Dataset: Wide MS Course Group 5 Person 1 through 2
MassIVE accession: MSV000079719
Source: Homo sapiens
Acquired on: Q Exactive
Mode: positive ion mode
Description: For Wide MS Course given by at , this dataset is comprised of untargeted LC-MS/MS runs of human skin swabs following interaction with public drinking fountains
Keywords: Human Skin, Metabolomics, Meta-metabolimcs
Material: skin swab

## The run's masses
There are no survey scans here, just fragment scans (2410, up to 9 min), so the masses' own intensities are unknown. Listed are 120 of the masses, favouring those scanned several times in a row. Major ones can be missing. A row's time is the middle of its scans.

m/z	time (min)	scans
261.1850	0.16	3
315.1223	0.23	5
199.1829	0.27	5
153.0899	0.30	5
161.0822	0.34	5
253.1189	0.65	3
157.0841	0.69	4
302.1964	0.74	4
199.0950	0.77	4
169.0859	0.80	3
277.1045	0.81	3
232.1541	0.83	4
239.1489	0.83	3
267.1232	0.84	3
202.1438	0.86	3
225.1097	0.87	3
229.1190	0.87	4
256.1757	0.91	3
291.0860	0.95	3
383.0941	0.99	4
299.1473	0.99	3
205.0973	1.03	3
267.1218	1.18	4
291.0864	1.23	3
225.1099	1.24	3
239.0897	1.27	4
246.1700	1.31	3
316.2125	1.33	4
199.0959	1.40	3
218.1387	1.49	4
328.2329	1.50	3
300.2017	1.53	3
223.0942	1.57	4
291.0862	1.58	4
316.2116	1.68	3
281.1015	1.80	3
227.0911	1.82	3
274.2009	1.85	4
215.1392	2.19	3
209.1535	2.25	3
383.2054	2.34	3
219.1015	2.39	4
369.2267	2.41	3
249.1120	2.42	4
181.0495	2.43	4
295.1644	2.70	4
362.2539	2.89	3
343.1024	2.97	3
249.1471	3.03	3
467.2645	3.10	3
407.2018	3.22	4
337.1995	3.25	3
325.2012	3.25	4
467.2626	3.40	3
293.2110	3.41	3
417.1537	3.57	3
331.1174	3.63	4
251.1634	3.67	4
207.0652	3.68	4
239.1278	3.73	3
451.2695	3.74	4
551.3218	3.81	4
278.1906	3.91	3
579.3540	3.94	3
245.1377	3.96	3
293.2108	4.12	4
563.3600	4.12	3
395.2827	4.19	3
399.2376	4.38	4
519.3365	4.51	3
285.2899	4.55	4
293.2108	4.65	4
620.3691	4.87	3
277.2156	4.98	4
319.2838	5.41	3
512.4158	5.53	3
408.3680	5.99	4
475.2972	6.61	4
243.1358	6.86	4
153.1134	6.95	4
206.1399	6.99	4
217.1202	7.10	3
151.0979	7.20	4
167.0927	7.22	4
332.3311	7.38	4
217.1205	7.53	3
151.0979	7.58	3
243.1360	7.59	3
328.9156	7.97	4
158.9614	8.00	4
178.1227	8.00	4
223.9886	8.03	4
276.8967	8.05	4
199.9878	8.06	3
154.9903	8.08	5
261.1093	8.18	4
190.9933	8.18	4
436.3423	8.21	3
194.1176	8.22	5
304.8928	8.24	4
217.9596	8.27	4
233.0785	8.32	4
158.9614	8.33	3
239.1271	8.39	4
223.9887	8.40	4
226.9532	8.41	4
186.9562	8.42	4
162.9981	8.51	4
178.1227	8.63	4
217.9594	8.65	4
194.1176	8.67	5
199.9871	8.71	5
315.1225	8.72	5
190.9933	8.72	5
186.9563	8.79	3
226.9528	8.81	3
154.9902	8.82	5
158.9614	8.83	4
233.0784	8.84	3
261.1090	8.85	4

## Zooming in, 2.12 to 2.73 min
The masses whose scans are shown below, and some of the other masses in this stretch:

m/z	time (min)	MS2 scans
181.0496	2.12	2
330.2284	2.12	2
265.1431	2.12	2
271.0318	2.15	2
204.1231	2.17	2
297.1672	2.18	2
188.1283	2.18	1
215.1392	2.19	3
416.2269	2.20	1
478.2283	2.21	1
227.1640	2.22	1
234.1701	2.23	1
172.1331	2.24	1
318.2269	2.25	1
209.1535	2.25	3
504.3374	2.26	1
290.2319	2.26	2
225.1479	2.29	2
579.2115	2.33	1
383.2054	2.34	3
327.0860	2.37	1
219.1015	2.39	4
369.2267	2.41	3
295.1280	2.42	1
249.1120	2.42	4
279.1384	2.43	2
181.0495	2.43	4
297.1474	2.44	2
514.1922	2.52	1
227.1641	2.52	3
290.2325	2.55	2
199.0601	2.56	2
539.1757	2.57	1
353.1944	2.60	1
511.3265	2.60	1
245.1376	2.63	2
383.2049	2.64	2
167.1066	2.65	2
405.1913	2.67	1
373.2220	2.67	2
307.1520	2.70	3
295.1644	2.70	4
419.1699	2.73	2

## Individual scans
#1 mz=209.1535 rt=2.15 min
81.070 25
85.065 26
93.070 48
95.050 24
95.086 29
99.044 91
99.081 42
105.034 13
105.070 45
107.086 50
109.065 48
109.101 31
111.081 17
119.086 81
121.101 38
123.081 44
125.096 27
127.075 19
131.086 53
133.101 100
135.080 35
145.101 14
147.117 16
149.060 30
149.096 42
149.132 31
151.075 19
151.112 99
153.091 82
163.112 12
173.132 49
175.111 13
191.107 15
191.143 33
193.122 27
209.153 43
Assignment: Composition C13H21O2+; not identified further.
Assigned peaks:
- 209.153: C13H21O2+ precursor
- 193.122: C12H17O2+ (loss of CH4)
- 191.143: C13H19O+ (loss of H2O)
- 175.111: C12H15O+
- 173.132: C13H17+ (loss of 2 H2O)
- 163.112: C11H15O+ (loss of C2H6O)
- 153.091: C9H13O2+ (loss of C4H8)
- 151.112: C10H15O+ (loss of C3H6O)
- 151.075: C9H11O2+ (loss of C4H10)
- 149.132: C11H17+ (loss of C2H4O2)
- 149.096: C10H13O+ (loss of C3H8O)
- 147.117: C11H15+ (loss of C2H6O2)
- 145.101: C11H13+
- 135.080: C9H11O+ (loss of C4H10O)
- 133.101: C10H13+ (loss of C3H8O2)
- 131.086: C10H11+
- 127.075: C7H11O2+ (loss of C6H10)
- 121.101: C9H13+ (loss of C4H8O2)
- 119.086: C9H11+ (loss of C4H10O2)
- 111.081: C7H11O+ (loss of C6H10O)
- 109.101: C8H13+
- 109.065: C7H9O+
- 107.086: C8H11+
- 105.070: C8H9+
- 105.034: C7H5O+
- 99.081: C6H11O+
- 99.044: C5H7O2+
- 95.086: C7H11+
- 95.050: C6H7O+
- 93.070: C7H9+
- 85.065: C5H9O+
- 81.070: C6H9+

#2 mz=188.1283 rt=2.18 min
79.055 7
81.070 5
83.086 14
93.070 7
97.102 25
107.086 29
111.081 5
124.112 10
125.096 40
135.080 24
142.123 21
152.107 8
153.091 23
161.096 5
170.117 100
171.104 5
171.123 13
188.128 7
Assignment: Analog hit: Azelaic acid | O=C(O)CCCCCCCC(=O)O | [M+H]+ | delta -0.9840 | +HN -O. Formula C9H17NO3, [M+H]+. The link is tentative.
Assigned peaks:
- 188.128: C9H18NO3+ precursor
- 170.117: C9H16NO2+ (loss of H2O)
- 153.091: C9H13O2+ (loss of H2O + NH3)
- 152.107: C9H14NO+ (loss of 2 H2O)
- 142.123: C8H16NO+ (loss of CH2O2)
- 135.080: C9H11O+ (loss of 2 H2O + NH3)
- 124.112: C8H14N+ (loss of CH2O2 + H2O)
- 107.086: C8H11+
- 97.102: C7H13+ (loss of C2H5NO3)
- 93.070: C7H9+
- 83.086: C6H11+
- 81.070: C6H9+
- 79.055: C6H7+

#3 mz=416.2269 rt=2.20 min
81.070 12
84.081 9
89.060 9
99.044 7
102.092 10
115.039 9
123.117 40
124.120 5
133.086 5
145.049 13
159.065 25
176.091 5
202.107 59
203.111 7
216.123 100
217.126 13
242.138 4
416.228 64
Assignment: Likely formula C20H33NO8 ([M+H]+, ion C20H34NO8+).
Assigned peaks:
- 416.228: C20H34NO8+ precursor
- 242.138: C12H20NO4+
- 216.123: C10H18NO4+
- 202.107: C9H16NO4+
- 176.091: C7H14NO4+
- 159.065: C7H11O4+
- 145.049: C6H9O4+
- 133.086: C6H13O3+
- 123.117: C9H15+
- 115.039: C5H7O3+
- 102.092: C5H12NO+
- 99.044: C5H7O2+
- 89.060: C4H9O2+
- 84.081: C5H10N+
- 81.070: C6H9+

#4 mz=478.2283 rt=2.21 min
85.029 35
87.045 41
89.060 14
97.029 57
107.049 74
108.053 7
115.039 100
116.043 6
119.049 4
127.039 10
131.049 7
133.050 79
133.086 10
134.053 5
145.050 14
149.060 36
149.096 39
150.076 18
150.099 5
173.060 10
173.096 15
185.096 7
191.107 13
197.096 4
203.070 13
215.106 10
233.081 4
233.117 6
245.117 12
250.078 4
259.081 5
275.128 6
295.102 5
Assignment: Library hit: CC(CCc1ccc(O)cc1)OC1OC(COC2OCC(O)(CO)C2O)C(O)C(O)C1O; C21H32O11; [M+NH4]+. Isomers are not excluded. (Lipids and lipid-like molecules > Fatty Acyls).
Assigned peaks:
- 295.102: C11H19O9+
- 259.081: C11H15O7+
- 245.117: C15H17O3+
- 233.117: C14H17O3+
- 233.081: C13H13O4+
- 215.106: C14H15O2+
- 203.070: C12H11O3+
- 197.096: C14H13O+
- 191.107: C12H15O2+
- 185.096: C13H13O+
- 173.096: C12H13O+
- 173.060: C11H9O2+
- 150.076: C5H12NO4+
- 149.096: C10H13O+
- 149.060: C9H9O2+
- 145.050: C6H9O4+
- 133.050: C5H9O4+
- 131.049: C9H7O+
- 127.039: C6H7O3+
- 115.039: C5H7O3+
- 107.049: C7H7O+
- 97.029: C5H5O2+
- 87.045: C4H7O2+
- 85.029: C4H5O2+

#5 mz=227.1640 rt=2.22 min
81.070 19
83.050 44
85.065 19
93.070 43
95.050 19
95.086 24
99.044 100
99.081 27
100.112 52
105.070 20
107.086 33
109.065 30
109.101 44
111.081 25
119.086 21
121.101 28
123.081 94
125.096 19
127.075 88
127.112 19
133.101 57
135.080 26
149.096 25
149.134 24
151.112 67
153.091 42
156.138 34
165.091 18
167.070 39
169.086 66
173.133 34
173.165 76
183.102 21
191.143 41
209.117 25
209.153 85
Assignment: Likely formula C13H22O3 ([M+H]+, ion C13H23O3+).
Assigned peaks:
- 209.153: C13H21O2+ (loss of H2O)
- 191.143: C13H19O+ (loss of 2 H2O)
- 183.102: C10H15O3+ (loss of C3H8)
- 173.133: C13H17+ (loss of 3 H2O)
- 169.086: C9H13O3+ (loss of C4H10)
- 165.091: C10H13O2+
- 153.091: C9H13O2+ (loss of C4H10O)
- 151.112: C10H15O+ (loss of C3H8O2)
- 149.096: C10H13O+
- 133.101: C10H13+
- 127.112: C8H15O+
- 127.075: C7H11O2+
- 121.101: C9H13+
- 119.086: C9H11+
- 111.081: C7H11O+
- 109.101: C8H13+
- 109.065: C7H9O+
- 107.086: C8H11+
- 105.070: C8H9+
- 99.081: C6H11O+
- 99.044: C5H7O2+
- 95.086: C7H11+
- 95.050: C6H7O+
- 93.070: C7H9+
- 85.065: C5H9O+
- 83.050: C5H7O+
- 81.070: C6H9+

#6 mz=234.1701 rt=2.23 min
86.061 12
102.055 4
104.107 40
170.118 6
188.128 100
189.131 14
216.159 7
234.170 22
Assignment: Composition C11H24NO4+; not identified further. Likely class: Organooxygen compounds.
Assigned peaks:
- 234.170: C11H24NO4+ precursor
- 216.159: C11H22NO3+ (loss of H2O)
- 188.128: C9H18NO3+ (loss of C2H6O)
- 170.118: C9H16NO2+
- 104.107: C5H14NO+
- 102.055: C4H8NO2+
- 86.061: C4H8NO+

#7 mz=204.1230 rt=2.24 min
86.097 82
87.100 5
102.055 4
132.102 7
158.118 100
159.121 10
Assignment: Composition C9H18NO4+; not identified further. Likely class: Carboxylic acids and derivatives.
Assigned peaks:
- 158.118: C8H16NO2+ (loss of CH2O2)
- 132.102: C6H14NO2+ (loss of C3H4O2)
- 102.055: C4H8NO2+
- 86.097: C5H12N+

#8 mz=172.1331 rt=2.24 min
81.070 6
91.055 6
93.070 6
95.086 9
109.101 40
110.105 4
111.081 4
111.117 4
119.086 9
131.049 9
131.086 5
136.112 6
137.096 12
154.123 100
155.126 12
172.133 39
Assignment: Composition C9H18NO2+; not identified further.
Assigned peaks:
- 172.133: C9H18NO2+ precursor
- 154.123: C9H16NO+ (loss of H2O)
- 137.096: C9H13O+ (loss of H2O + NH3)
- 136.112: C9H14N+ (loss of 2 H2O)
- 119.086: C9H11+ (loss of 2 H2O + NH3)
- 111.117: C8H15+ (loss of CH3NO2)
- 111.081: C7H11O+ (loss of C2H7NO)
- 109.101: C8H13+ (loss of CH5NO2)
- 95.086: C7H11+ (loss of C2H7NO2)
- 93.070: C7H9+
- 91.055: C7H7+
- 81.070: C6H9+ (loss of C3H9NO2)

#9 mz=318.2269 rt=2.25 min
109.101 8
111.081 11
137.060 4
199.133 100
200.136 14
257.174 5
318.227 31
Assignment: Formula candidates: C16H32NO5+ 0.63. Under C16H32NO5+: peaks explained: 257.174 C14H25O4+, 199.133 C11H19O3+, 137.060 C8H9O2+, 111.081 C7H11O+, 109.101 C8H13+.

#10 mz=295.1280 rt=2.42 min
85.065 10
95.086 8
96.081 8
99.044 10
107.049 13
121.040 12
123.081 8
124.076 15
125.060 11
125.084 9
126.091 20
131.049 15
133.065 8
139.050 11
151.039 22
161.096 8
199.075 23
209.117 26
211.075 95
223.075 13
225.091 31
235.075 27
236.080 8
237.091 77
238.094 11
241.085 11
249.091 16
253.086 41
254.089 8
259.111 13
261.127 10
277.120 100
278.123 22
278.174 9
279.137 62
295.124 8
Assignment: Small ions: 139.050 C6H7N2O2+, 126.091 C7H12NO+, 125.060 C7H9O2+, 124.076 C7H10NO+, 107.049 C7H7O+, 99.044 C5H7O2+, 96.081 C6H10N+, 95.086 C7H11+, 85.065 C5H9O+.

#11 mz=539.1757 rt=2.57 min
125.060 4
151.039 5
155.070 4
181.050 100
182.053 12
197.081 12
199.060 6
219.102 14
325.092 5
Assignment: Likely formula C25H30O13 ([M+H]+, ion C25H31O13+). Likely class: Tannins.
Possible structures for C25H30O13 [M+H]+ (probability):
- COc1cc(C(=O)CCO)ccc1OC1OC(COC(=O)c2cc(OC)c(O)c(OC)c2)C(O)C(O)C1O (in silico): 0.09
- COc1cc(C(=O)CCOC2OC(COC(=O)c3cc(OC)c(O)c(OC)c3)C(O)C(O)C2O)ccc1O (in silico): 0.03
- none of these: 0.88
Assigned peaks:
- 325.092: C15H17O8+
- 219.102: C13H15O3+
- 199.060: C9H11O5+
- 197.081: C10H13O4+
- 181.050: C9H9O4+
- 155.070: C8H11O3+
- 151.039: C8H7O3+
- 125.060: C7H9O2+

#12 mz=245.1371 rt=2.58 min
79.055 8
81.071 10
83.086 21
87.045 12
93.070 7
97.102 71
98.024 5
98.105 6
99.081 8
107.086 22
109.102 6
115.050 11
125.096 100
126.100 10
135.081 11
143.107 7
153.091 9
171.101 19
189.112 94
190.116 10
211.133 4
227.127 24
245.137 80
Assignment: Composition C12H21O5+; not identified further.
Assigned peaks:
- 245.137: C12H21O5+ precursor
- 227.127: C12H19O4+ (loss of H2O)
- 189.112: C9H17O4+ (loss of C3H4O)
- 171.101: C9H15O3+ (loss of C3H6O2)
- 153.091: C9H13O2+ (loss of C3H8O3)
- 143.107: C8H15O2+
- 135.081: C9H11O+
- 109.102: C8H13+
- 107.086: C8H11+
- 99.081: C6H11O+
- 97.102: C7H13+
- 93.070: C7H9+
- 87.045: C4H7O2+
- 83.086: C6H11+
- 81.071: C6H9+
- 79.055: C6H7+

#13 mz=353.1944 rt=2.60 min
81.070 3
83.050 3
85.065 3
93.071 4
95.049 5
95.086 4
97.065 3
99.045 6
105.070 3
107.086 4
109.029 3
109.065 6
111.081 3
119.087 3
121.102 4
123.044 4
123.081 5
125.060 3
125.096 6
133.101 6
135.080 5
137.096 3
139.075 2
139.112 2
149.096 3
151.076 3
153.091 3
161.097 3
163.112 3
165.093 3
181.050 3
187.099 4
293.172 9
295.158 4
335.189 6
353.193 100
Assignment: Small ions: 163.112 C11H15O+, 149.096 C10H13O+, 139.112 C9H15O+, 137.096 C9H13O+, 135.080 C9H11O+, 133.101 C10H13+, 125.060 C7H9O2+, 123.044 C7H7O2+, 121.102 C9H13+, 111.081 C7H11O+, 109.065 C7H9O+, 109.029 C6H5O2+, 107.086 C8H11+, 105.070 C8H9+, 99.045 C5H7O2+, 97.065 C6H9O+, 95.086 C7H11+, 95.049 C6H7O+, 85.065 C5H9O+, 83.050 C5H7O+, 81.070 C6H9+.

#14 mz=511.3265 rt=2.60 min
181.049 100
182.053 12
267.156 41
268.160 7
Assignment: Composition C26H48NaO8+; not identified further.
Assigned peaks:
- 267.156: C13H24NaO4+
- 181.049: C9H9O4+

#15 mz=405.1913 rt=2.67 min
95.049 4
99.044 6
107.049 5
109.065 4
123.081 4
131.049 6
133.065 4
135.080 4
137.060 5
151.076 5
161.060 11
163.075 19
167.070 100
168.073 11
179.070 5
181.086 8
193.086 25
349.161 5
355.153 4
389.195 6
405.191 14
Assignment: Composition C22H29O7+; not identified further.
Assigned peaks:
- 405.191: C22H29O7+ precursor
- 355.153: C21H23O5+
- 193.086: C11H13O3+
- 181.086: C10H13O3+
- 179.070: C10H11O3+
- 167.070: C9H11O3+
- 163.075: C10H11O2+
- 161.060: C10H9O2+
- 151.076: C9H11O2+
- 137.060: C8H9O2+
- 135.080: C9H11O+
- 133.065: C9H9O+
- 131.049: C9H7O+
- 109.065: C7H9O+
- 107.049: C7H7O+
- 99.044: C5H7O2+
- 95.049: C6H7O+

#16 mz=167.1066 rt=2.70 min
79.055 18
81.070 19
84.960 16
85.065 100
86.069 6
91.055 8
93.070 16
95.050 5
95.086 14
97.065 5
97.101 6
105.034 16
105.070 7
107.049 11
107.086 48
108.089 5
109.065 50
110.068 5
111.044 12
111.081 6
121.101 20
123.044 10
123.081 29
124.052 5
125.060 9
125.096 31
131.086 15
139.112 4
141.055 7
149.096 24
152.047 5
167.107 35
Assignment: Composition C10H15O2+; not identified further.
Assigned peaks:
- 167.107: C10H15O2+ precursor
- 149.096: C10H13O+ (loss of H2O)
- 139.112: C9H15O+ (loss of CO)
- 131.086: C10H11+ (loss of 2 H2O)
- 125.060: C7H9O2+ (loss of C3H6)
- 123.044: C7H7O2+ (loss of C3H8)
- 121.101: C9H13+ (loss of CH2O2)
- 111.081: C7H11O+ (loss of C3H4O)
- 111.044: C6H7O2+ (loss of C4H8)
- 109.065: C7H9O+ (loss of C3H6O)
- 107.086: C8H11+ (loss of C2H4O2)
- 107.049: C7H7O+ (loss of C3H8O)
- 105.070: C8H9+ (loss of C2H6O2)
- 105.034: C7H5O+
- 97.101: C7H13+ (loss of C3H2O2)
- 97.065: C6H9O+ (loss of C4H6O)
- 95.086: C7H11+ (loss of C3H4O2)
- 95.050: C6H7O+ (loss of C4H8O)
- 93.070: C7H9+ (loss of C3H6O2)
- 91.055: C7H7+ (loss of C3H8O2)
- 85.065: C5H9O+ (loss of C5H6O)
- 81.070: C6H9+ (loss of C4H6O2)
- 79.055: C6H7+ (loss of C4H8O2)

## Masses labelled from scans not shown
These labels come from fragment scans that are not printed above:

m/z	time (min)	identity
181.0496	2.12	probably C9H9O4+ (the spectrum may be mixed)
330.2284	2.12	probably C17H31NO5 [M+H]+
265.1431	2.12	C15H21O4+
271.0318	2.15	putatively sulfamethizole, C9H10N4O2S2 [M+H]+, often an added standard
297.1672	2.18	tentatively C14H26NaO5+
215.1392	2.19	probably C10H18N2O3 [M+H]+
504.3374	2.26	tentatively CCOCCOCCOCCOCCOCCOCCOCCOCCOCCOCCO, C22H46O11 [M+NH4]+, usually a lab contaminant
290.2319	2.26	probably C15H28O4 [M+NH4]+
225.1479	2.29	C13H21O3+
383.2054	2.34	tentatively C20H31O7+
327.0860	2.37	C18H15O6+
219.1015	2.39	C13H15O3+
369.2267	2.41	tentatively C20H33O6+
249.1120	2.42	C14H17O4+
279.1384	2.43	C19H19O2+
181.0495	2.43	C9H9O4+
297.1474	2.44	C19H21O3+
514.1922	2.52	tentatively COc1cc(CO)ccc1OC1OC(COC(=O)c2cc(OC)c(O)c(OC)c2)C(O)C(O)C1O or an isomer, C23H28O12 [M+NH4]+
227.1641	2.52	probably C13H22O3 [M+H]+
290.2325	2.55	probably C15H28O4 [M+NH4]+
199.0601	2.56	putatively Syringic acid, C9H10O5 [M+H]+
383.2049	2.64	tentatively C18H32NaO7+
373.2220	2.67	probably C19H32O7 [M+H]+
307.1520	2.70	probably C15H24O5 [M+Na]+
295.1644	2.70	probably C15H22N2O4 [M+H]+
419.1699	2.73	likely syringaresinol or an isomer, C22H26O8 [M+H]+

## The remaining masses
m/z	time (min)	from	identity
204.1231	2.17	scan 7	C9H18NO4+
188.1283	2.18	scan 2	probably C9H17NO3 [M+H]+
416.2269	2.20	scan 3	probably C20H33NO8 [M+H]+
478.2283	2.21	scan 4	putatively CC(CCc1ccc(O)cc1)OC1OC(COC2OCC(O)(CO)C2O)C(O)C(O)C1O or an isomer, C21H32O11 [M+NH4]+
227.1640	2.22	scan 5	probably C13H22O3 [M+H]+
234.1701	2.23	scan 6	C11H24NO4+
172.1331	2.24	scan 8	C9H18NO2+
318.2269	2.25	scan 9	not assigned
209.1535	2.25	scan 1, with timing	probably [M+H-H2O]+ of the molecule that gives 227.1640 (C13H22O3)
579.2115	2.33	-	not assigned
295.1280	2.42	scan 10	not assigned
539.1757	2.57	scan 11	probably C25H30O13 [M+H]+
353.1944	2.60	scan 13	not assigned
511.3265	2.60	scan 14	C26H48NaO8+
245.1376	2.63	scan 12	C12H21O5+
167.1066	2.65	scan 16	C10H15O2+
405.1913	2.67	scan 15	C22H29O7+

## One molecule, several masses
- At 2.22 min, 2 masses probably come from one molecule, C13H22O3: 227.1640 [M+H]+ and 209.1535 [M+H-H2O]+.